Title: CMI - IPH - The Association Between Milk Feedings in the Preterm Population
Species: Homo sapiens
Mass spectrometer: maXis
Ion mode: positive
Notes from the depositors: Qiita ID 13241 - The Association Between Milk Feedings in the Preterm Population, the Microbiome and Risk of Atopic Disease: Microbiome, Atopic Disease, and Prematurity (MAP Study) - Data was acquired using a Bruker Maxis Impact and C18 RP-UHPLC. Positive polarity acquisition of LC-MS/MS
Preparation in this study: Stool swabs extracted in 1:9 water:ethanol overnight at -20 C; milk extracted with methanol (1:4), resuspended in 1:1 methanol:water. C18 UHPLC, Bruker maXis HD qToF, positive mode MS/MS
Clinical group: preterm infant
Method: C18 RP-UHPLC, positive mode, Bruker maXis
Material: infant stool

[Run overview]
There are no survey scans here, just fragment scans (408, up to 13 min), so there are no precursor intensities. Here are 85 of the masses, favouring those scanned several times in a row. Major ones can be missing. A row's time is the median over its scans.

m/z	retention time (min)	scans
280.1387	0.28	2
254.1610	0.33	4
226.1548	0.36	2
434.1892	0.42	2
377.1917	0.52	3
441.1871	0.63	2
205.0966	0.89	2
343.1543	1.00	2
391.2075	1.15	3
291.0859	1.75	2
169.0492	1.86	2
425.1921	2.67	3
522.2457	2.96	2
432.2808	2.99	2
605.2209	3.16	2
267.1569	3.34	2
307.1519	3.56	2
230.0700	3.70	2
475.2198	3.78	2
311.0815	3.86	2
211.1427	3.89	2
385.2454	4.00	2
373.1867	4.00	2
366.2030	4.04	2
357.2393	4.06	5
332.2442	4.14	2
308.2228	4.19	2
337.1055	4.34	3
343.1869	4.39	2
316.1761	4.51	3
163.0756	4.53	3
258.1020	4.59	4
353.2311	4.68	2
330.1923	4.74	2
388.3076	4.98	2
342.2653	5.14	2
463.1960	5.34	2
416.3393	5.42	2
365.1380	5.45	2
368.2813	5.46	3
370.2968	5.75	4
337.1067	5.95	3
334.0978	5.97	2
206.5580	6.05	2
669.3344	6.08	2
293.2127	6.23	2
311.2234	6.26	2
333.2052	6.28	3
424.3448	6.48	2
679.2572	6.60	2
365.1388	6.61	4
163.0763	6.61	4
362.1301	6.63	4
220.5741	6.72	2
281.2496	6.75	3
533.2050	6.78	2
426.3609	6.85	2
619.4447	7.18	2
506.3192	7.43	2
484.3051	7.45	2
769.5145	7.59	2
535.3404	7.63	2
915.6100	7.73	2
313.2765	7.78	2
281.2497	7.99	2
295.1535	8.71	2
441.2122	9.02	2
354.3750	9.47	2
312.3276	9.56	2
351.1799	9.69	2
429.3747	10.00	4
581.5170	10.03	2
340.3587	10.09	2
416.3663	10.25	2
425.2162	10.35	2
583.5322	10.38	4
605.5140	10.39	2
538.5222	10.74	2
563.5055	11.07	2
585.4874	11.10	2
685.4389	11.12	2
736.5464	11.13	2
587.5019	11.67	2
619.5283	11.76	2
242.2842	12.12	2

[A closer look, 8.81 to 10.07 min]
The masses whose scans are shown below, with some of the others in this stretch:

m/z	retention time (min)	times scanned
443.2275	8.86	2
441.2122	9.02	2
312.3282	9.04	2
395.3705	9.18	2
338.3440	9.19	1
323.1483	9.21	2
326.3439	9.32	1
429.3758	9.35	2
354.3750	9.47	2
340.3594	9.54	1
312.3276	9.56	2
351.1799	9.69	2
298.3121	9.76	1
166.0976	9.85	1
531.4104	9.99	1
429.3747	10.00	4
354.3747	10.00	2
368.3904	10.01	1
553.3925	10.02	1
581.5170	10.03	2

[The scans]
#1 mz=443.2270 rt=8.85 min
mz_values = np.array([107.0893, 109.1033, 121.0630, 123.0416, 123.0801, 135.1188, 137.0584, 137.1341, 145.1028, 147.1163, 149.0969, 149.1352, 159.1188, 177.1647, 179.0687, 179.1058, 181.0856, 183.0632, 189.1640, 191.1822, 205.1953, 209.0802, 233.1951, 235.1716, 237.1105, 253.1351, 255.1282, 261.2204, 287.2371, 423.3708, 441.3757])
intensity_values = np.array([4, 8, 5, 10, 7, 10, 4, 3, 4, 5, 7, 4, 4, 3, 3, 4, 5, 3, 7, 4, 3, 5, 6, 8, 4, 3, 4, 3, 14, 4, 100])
By mass alone: 135.1188 C10H15+, 109.1033 C8H13+. Formula: undetermined. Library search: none.

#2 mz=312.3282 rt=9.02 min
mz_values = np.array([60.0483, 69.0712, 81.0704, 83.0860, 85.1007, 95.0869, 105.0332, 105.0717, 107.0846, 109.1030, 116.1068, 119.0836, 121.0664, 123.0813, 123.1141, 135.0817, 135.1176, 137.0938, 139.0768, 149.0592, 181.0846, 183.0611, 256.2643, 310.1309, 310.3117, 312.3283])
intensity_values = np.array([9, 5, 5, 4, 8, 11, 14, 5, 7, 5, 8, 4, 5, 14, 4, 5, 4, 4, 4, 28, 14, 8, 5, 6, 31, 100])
Ion formula probably C20H42NO+.

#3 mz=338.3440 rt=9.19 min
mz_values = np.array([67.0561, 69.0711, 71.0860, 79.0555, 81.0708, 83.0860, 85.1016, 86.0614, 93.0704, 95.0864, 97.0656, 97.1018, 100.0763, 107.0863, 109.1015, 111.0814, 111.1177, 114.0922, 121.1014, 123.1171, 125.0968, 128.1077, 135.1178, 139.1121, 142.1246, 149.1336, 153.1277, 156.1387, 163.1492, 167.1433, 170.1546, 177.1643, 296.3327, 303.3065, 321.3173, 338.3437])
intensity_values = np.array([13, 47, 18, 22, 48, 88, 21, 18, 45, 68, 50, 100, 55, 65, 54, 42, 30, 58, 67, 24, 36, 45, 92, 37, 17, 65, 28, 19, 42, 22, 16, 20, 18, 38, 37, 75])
Likely formula C22H43NO ([M+H]+, ion C22H44NO+).
Peak formulas, by exact mass: 67.0561 C5H7+ | 69.0711 C5H9+ | 71.0860 C5H11+ | 79.0555 C6H7+ | 81.0708 C6H9+ | 83.0860 C6H11+ | 85.1016 C6H13+ | 86.0614 C4H8NO+ | 93.0704 C7H9+ | 95.0864 C7H11+ | 97.0656 C6H9O+ | 97.1018 C7H13+ | 100.0763 C5H10NO+ | 107.0863 C8H11+ | 109.1015 C8H13+ | 111.0814 C7H11O+ | 111.1177 C8H15+ | 114.0922 C6H12NO+ | 121.1014 C9H13+ | 123.1171 C9H15+ | 125.0968 C8H13O+ | 128.1077 C7H14NO+ | 135.1178 C10H15+ | 139.1121 C9H15O+ | 142.1246 C8H16NO+ | 149.1336 C11H17+ | 153.1277 C10H17O+ | 156.1387 C9H18NO+ | 163.1492 C12H19+ | 167.1433 C11H19O+ | 170.1546 C10H20NO+ | 177.1643 C13H21+ | 296.3327 C20H42N+ (loss of C2H2O) | 303.3065 C22H39+ (loss of H2O + NH3) | 321.3173 C22H41O+ (loss of NH3) | 338.3437 C22H44NO+ precursor

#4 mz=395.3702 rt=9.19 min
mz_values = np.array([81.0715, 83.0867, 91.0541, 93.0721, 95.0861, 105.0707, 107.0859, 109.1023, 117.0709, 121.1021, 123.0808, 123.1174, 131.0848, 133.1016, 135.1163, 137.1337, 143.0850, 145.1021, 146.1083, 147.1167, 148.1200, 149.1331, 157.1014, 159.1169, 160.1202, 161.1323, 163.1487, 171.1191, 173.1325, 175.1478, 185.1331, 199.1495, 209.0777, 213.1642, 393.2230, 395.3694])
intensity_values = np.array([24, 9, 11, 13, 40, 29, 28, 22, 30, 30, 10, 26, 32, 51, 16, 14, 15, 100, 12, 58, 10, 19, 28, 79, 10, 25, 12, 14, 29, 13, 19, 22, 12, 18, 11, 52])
Likely formula C29H50O2 ([M+H-2H2O]+, ion C29H47+). Class: Steroids and steroid derivatives.
Peak formulas, by exact mass: 81.0715 C6H9+ | 83.0867 C6H11+ | 91.0541 C7H7+ | 95.0861 C7H11+ | 105.0707 C8H9+ | 107.0859 C8H11+ | 109.1023 C8H13+ | 117.0709 C9H9+ | 121.1021 C9H13+ | 123.1174 C9H15+ | 131.0848 C10H11+ | 133.1016 C10H13+ | 135.1163 C10H15+ | 137.1337 C10H17+ | 143.0850 C11H11+ | 145.1021 C11H13+ | 147.1167 C11H15+ | 149.1331 C11H17+ | 157.1014 C12H13+ | 159.1169 C12H15+ | 161.1323 C12H17+ | 163.1487 C12H19+ | 171.1191 C13H15+ | 173.1325 C13H17+ | 175.1478 C13H19+ | 185.1331 C14H17+ | 199.1495 C15H19+ | 213.1642 C16H21+ | 395.3694 C29H47+ precursor

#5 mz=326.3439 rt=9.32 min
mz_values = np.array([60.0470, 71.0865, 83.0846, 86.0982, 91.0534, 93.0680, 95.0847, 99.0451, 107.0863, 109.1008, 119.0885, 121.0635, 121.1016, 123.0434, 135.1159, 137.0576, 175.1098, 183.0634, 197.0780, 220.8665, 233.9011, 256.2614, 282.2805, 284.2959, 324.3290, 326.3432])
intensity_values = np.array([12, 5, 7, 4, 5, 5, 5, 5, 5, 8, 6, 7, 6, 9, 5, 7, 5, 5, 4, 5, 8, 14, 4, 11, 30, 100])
Ion formula probably C21H44NO+.

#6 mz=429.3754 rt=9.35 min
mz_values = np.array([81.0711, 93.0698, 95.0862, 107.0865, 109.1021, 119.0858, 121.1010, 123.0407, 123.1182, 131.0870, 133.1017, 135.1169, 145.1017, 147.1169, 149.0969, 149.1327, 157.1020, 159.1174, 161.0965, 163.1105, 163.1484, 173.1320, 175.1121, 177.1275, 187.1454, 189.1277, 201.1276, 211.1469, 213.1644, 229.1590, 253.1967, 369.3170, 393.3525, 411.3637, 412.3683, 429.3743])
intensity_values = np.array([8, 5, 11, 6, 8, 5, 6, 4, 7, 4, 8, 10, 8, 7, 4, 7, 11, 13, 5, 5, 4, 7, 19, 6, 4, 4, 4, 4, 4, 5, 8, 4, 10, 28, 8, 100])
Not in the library, but it fragments like 7-Oxocholesterol (CC(C)CCCC(C)C1CCC2C3C(=O)C=C4CC(O)CCC4(C)C3CCC12C) offset by +28.0313 = +C2H4. That gives C29H48O2 ([M+H]+). The formula is firmer than the structure.
Peak formulas, by exact mass: 81.0711 C6H9+ | 93.0698 C7H9+ | 95.0862 C7H11+ | 107.0865 C8H11+ | 109.1021 C8H13+ | 119.0858 C9H11+ | 121.1010 C9H13+ | 123.1182 C9H15+ | 131.0870 C10H11+ | 133.1017 C10H13+ | 135.1169 C10H15+ | 145.1017 C11H13+ | 147.1169 C11H15+ | 149.0969 C10H13O+ | 149.1327 C11H17+ | 157.1020 C12H13+ | 159.1174 C12H15+ | 161.0965 C11H13O+ | 163.1484 C12H19+ | 173.1320 C13H17+ | 175.1121 C12H15O+ | 177.1275 C12H17O+ | 189.1277 C13H17O+ | 201.1276 C14H17O+ | 213.1644 C16H21+ | 229.1590 C16H21O+ | 369.3170 C26H41O+ (loss of C3H8O) | 393.3525 C29H45+ (loss of 2 H2O) | 411.3637 C29H47O+ (loss of H2O) | 429.3743 C29H49O2+ precursor

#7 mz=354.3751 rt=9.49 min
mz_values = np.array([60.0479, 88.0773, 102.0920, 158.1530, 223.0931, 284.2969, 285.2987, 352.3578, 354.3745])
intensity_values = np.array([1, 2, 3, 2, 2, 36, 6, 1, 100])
Likely formula C23H47NO ([M+H]+, ion C23H48NO+). Class: Fatty Acyls.
Peak formulas, by exact mass: 88.0773 C4H10NO+ | 102.0920 C5H12NO+ | 284.2969 C18H38NO+ (loss of C5H10) | 354.3745 C23H48NO+ precursor

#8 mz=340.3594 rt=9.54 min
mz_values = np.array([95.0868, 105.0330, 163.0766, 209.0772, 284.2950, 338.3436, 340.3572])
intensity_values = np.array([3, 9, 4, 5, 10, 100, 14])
The ion is C22H46NO+.

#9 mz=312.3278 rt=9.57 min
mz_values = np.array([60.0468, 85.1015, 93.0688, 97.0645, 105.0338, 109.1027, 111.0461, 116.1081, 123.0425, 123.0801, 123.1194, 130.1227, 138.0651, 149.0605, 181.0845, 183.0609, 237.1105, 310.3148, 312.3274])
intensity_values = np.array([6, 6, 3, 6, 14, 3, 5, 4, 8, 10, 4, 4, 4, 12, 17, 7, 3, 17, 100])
Ion formula probably C20H42NO+.

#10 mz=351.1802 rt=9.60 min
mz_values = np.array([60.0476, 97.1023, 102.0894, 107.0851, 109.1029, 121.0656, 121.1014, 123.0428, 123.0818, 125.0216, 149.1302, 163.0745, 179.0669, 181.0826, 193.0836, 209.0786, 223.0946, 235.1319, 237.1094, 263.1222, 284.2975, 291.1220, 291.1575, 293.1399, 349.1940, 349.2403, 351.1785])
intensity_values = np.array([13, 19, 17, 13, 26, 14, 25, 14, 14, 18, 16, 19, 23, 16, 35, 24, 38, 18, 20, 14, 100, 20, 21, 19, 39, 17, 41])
Ion formula probably C17H28NaO6+. This spectrum alone may not be enough to confirm it.
Peak formulas, by exact mass: 97.1023 C7H13+ | 109.1029 C8H13+ | 121.0656 C8H9O+ | 121.1014 C9H13+ | 123.0428 C5H8NaO2+ | 123.0818 C8H11O+ | 125.0216 C4H6NaO3+ | 163.0745 C8H12NaO2+ | 193.0836 C9H14NaO3+ | 209.0786 C9H14NaO4+ | 223.0946 C10H16NaO4+ | 237.1094 C11H18NaO4+ | 291.1220 C14H20NaO5+ (loss of C3H8O) | 291.1575 C15H24NaO4+ (loss of C2H4O2) | 351.1785 C17H28NaO6+ precursor

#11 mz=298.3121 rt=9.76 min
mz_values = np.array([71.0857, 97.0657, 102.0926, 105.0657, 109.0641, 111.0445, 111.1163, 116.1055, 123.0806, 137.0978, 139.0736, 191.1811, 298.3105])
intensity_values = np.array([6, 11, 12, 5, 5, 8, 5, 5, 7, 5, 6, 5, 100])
Ion formula probably C19H40NO+.

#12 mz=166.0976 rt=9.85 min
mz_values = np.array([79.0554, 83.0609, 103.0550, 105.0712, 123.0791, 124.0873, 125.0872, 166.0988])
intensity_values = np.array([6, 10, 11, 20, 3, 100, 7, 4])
Ion formula probably C8H12N3O+.
Peak formulas, by exact mass: 79.0554 C6H7+ (loss of C2H5N3O) | 83.0609 C4H7N2+ (loss of C4H5NO) | 124.0873 C6H10N3+ (loss of C2H2O) | 166.0988 C8H12N3O+ precursor

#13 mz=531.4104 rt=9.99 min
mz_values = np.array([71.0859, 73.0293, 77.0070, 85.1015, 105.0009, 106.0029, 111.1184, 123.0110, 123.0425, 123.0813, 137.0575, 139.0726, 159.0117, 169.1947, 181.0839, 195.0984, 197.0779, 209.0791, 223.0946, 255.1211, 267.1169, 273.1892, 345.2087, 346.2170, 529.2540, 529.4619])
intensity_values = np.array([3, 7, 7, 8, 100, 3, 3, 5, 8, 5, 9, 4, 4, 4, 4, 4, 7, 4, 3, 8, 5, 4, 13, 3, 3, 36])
Likely formula C30H58O5S ([M+H]+, ion C30H59O5S+). Class: Carboxylic acids and derivatives.
Peak formulas, by exact mass: 73.0293 C3H5O2+ | 77.0070 C2H5OS+ | 85.1015 C6H13+ | 105.0009 C3H5O2S+ | 123.0110 C3H7O3S+ | 123.0813 C8H11O+ | 345.2087 C18H33O4S+
Ranked candidates for C30H58O5S [M+H]+: Didodecyl 3,3'-sulphinylbispropionate, CCCCCCCCCCCCOC(=O)CC[S+]([O-])CCC(=O)OCCCCCCCCCCCC 22% | CCCCCCCCCCCCOC(=O)CCSCC(O)C(=O)OCCCCCCCCCCCC 7% | CCCCCCCCCCCCOC(=O)CCSCCC(=O)OCCCCCCCCCCCCO (in silico) 4% | something else 67%

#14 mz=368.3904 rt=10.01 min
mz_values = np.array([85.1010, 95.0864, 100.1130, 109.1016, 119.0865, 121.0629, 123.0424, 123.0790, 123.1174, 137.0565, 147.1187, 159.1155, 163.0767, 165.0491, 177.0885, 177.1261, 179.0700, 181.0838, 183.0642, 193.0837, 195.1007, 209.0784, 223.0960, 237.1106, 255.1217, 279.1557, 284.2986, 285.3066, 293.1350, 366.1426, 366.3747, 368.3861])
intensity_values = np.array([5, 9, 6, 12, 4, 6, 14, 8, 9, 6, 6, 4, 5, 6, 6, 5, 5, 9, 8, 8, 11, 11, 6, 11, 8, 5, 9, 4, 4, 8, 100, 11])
By mass alone: 100.1130 C6H14N+, 95.0864 C7H11+, 85.1010 C6H13+. Ranked ion formulas (unconfirmed): C24H50NO+, score 0.32. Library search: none.

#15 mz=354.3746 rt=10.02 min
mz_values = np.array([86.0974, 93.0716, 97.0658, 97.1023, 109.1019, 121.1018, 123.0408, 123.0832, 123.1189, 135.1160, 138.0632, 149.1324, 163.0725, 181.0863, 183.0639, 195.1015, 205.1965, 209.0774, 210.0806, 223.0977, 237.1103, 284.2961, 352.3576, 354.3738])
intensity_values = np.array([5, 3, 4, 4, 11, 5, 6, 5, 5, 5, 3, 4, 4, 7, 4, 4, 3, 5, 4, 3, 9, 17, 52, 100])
Ion formula probably C23H48NO+.

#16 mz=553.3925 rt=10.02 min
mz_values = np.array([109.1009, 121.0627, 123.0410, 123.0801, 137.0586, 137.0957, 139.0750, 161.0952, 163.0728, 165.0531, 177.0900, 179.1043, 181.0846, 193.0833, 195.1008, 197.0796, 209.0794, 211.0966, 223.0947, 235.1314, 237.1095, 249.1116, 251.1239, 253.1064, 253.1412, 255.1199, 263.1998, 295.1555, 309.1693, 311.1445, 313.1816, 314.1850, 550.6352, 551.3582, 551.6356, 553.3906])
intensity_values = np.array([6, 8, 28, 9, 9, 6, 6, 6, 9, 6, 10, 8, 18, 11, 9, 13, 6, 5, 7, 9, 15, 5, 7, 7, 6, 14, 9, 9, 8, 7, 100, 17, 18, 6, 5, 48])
Appears at about the same time as scan 13, and the two masses fit one molecule, C30H58O5S, as [M+H]+ there and [M+Na]+ here. That would make the ion C30H58NaO5S+.
Peak formulas, by exact mass: 121.0627 C6H10NaO+ | 123.0410 C5H8NaO2+ | 137.0586 C6H10NaO2+ | 161.0952 C9H14NaO+ | 163.0728 C8H12NaO2+ | 165.0531 C7H10NaO3+ | 177.0900 C9H14NaO2+ | 179.1043 C9H16NaO2+ | 181.0846 C8H14NaO3+ | 193.0833 C9H14NaO3+ | 197.0796 C8H14NaO4+ | 209.0794 C9H14NaO4+ | 223.0947 C10H16NaO4+ | 235.1314 C12H20NaO3+ | 237.1095 C11H18NaO4+ | 253.1412 C12H22NaO4+ | 309.1693 C15H26NaO5+ | 313.1816 C15H30NaO3S+ | 553.3906 C30H58NaO5S+ precursor

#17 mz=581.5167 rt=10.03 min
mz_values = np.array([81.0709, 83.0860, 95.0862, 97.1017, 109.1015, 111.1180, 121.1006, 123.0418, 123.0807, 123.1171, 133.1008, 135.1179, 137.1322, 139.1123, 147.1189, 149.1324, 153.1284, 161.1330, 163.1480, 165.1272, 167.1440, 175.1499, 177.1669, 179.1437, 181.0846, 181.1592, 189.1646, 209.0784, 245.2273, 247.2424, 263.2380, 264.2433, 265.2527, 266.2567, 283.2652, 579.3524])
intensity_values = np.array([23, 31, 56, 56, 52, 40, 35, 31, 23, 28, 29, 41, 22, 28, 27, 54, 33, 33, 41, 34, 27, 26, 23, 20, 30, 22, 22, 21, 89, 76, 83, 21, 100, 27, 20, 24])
Likely formula C36H68O5 ([M+H]+, ion C36H69O5+).
Peak formulas, by exact mass: 81.0709 C6H9+ | 83.0860 C6H11+ | 95.0862 C7H11+ | 97.1017 C7H13+ | 109.1015 C8H13+ | 111.1180 C8H15+ | 121.1006 C9H13+ | 123.0807 C8H11O+ | 123.1171 C9H15+ | 133.1008 C10H13+ | 135.1179 C10H15+ | 137.1322 C10H17+ | 139.1123 C9H15O+ | 147.1189 C11H15+ | 149.1324 C11H17+ | 153.1284 C10H17O+ | 161.1330 C12H17+ | 163.1480 C12H19+ | 165.1272 C11H17O+ | 167.1440 C11H19O+ | 175.1499 C13H19+ | 179.1437 C12H19O+ | 181.1592 C12H21O+ | 189.1646 C14H21+ | 245.2273 C18H29+ | 247.2424 C18H31+ | 263.2380 C18H31O+ | 265.2527 C18H33O+ | 283.2652 C18H35O2+
Ranked candidates for C36H68O5 [M+H]+: 12-(12-hydroxyoctadecanoyloxy)octadec-9-enoic acid, CCCCCCC(O)CCCCCCCCCCC(=O)OC(CC=CCCCCCCCC(=O)O)CCCCCC 16% | [(Z,12R)-12-hydroxyoctadec-9-enoyl] 12-hydroxyoctadecanoate, CCCCCCC(O)CC=CCCCCCCCC(=O)OC(=O)CCCCCCCCCCC(O)CCCCCC 7% | something else 77%

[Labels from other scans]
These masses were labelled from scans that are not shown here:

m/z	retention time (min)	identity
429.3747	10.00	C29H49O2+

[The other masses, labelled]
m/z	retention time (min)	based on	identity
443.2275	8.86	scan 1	unknown
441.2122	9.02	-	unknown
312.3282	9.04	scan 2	tentatively C20H42NO+
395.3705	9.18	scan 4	probably C29H50O2 [M+H-2H2O]+
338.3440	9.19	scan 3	probably C22H43NO [M+H]+
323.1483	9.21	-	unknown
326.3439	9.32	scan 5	tentatively C21H44NO+
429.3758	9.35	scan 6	probably C29H48O2 [M+H]+
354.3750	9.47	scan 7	probably C23H47NO [M+H]+
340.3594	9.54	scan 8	probably C22H46NO+
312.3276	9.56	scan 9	tentatively C20H42NO+
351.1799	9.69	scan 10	tentatively C17H28NaO6+
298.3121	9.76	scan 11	tentatively C19H40NO+
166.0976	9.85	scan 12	tentatively C8H12N3O+
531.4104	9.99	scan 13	probably C30H58O5S [M+H]+
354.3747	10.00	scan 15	tentatively C23H48NO+
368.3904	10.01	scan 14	unknown
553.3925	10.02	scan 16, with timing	probably [M+Na]+ of the molecule that gives 531.4104 (C30H58O5S)
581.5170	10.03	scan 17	probably C36H68O5 [M+H]+

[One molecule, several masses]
- At 9.99 min, 2 masses probably come from one molecule, C30H58O5S: 531.4104 [M+H]+ and 553.3925 [M+Na]+.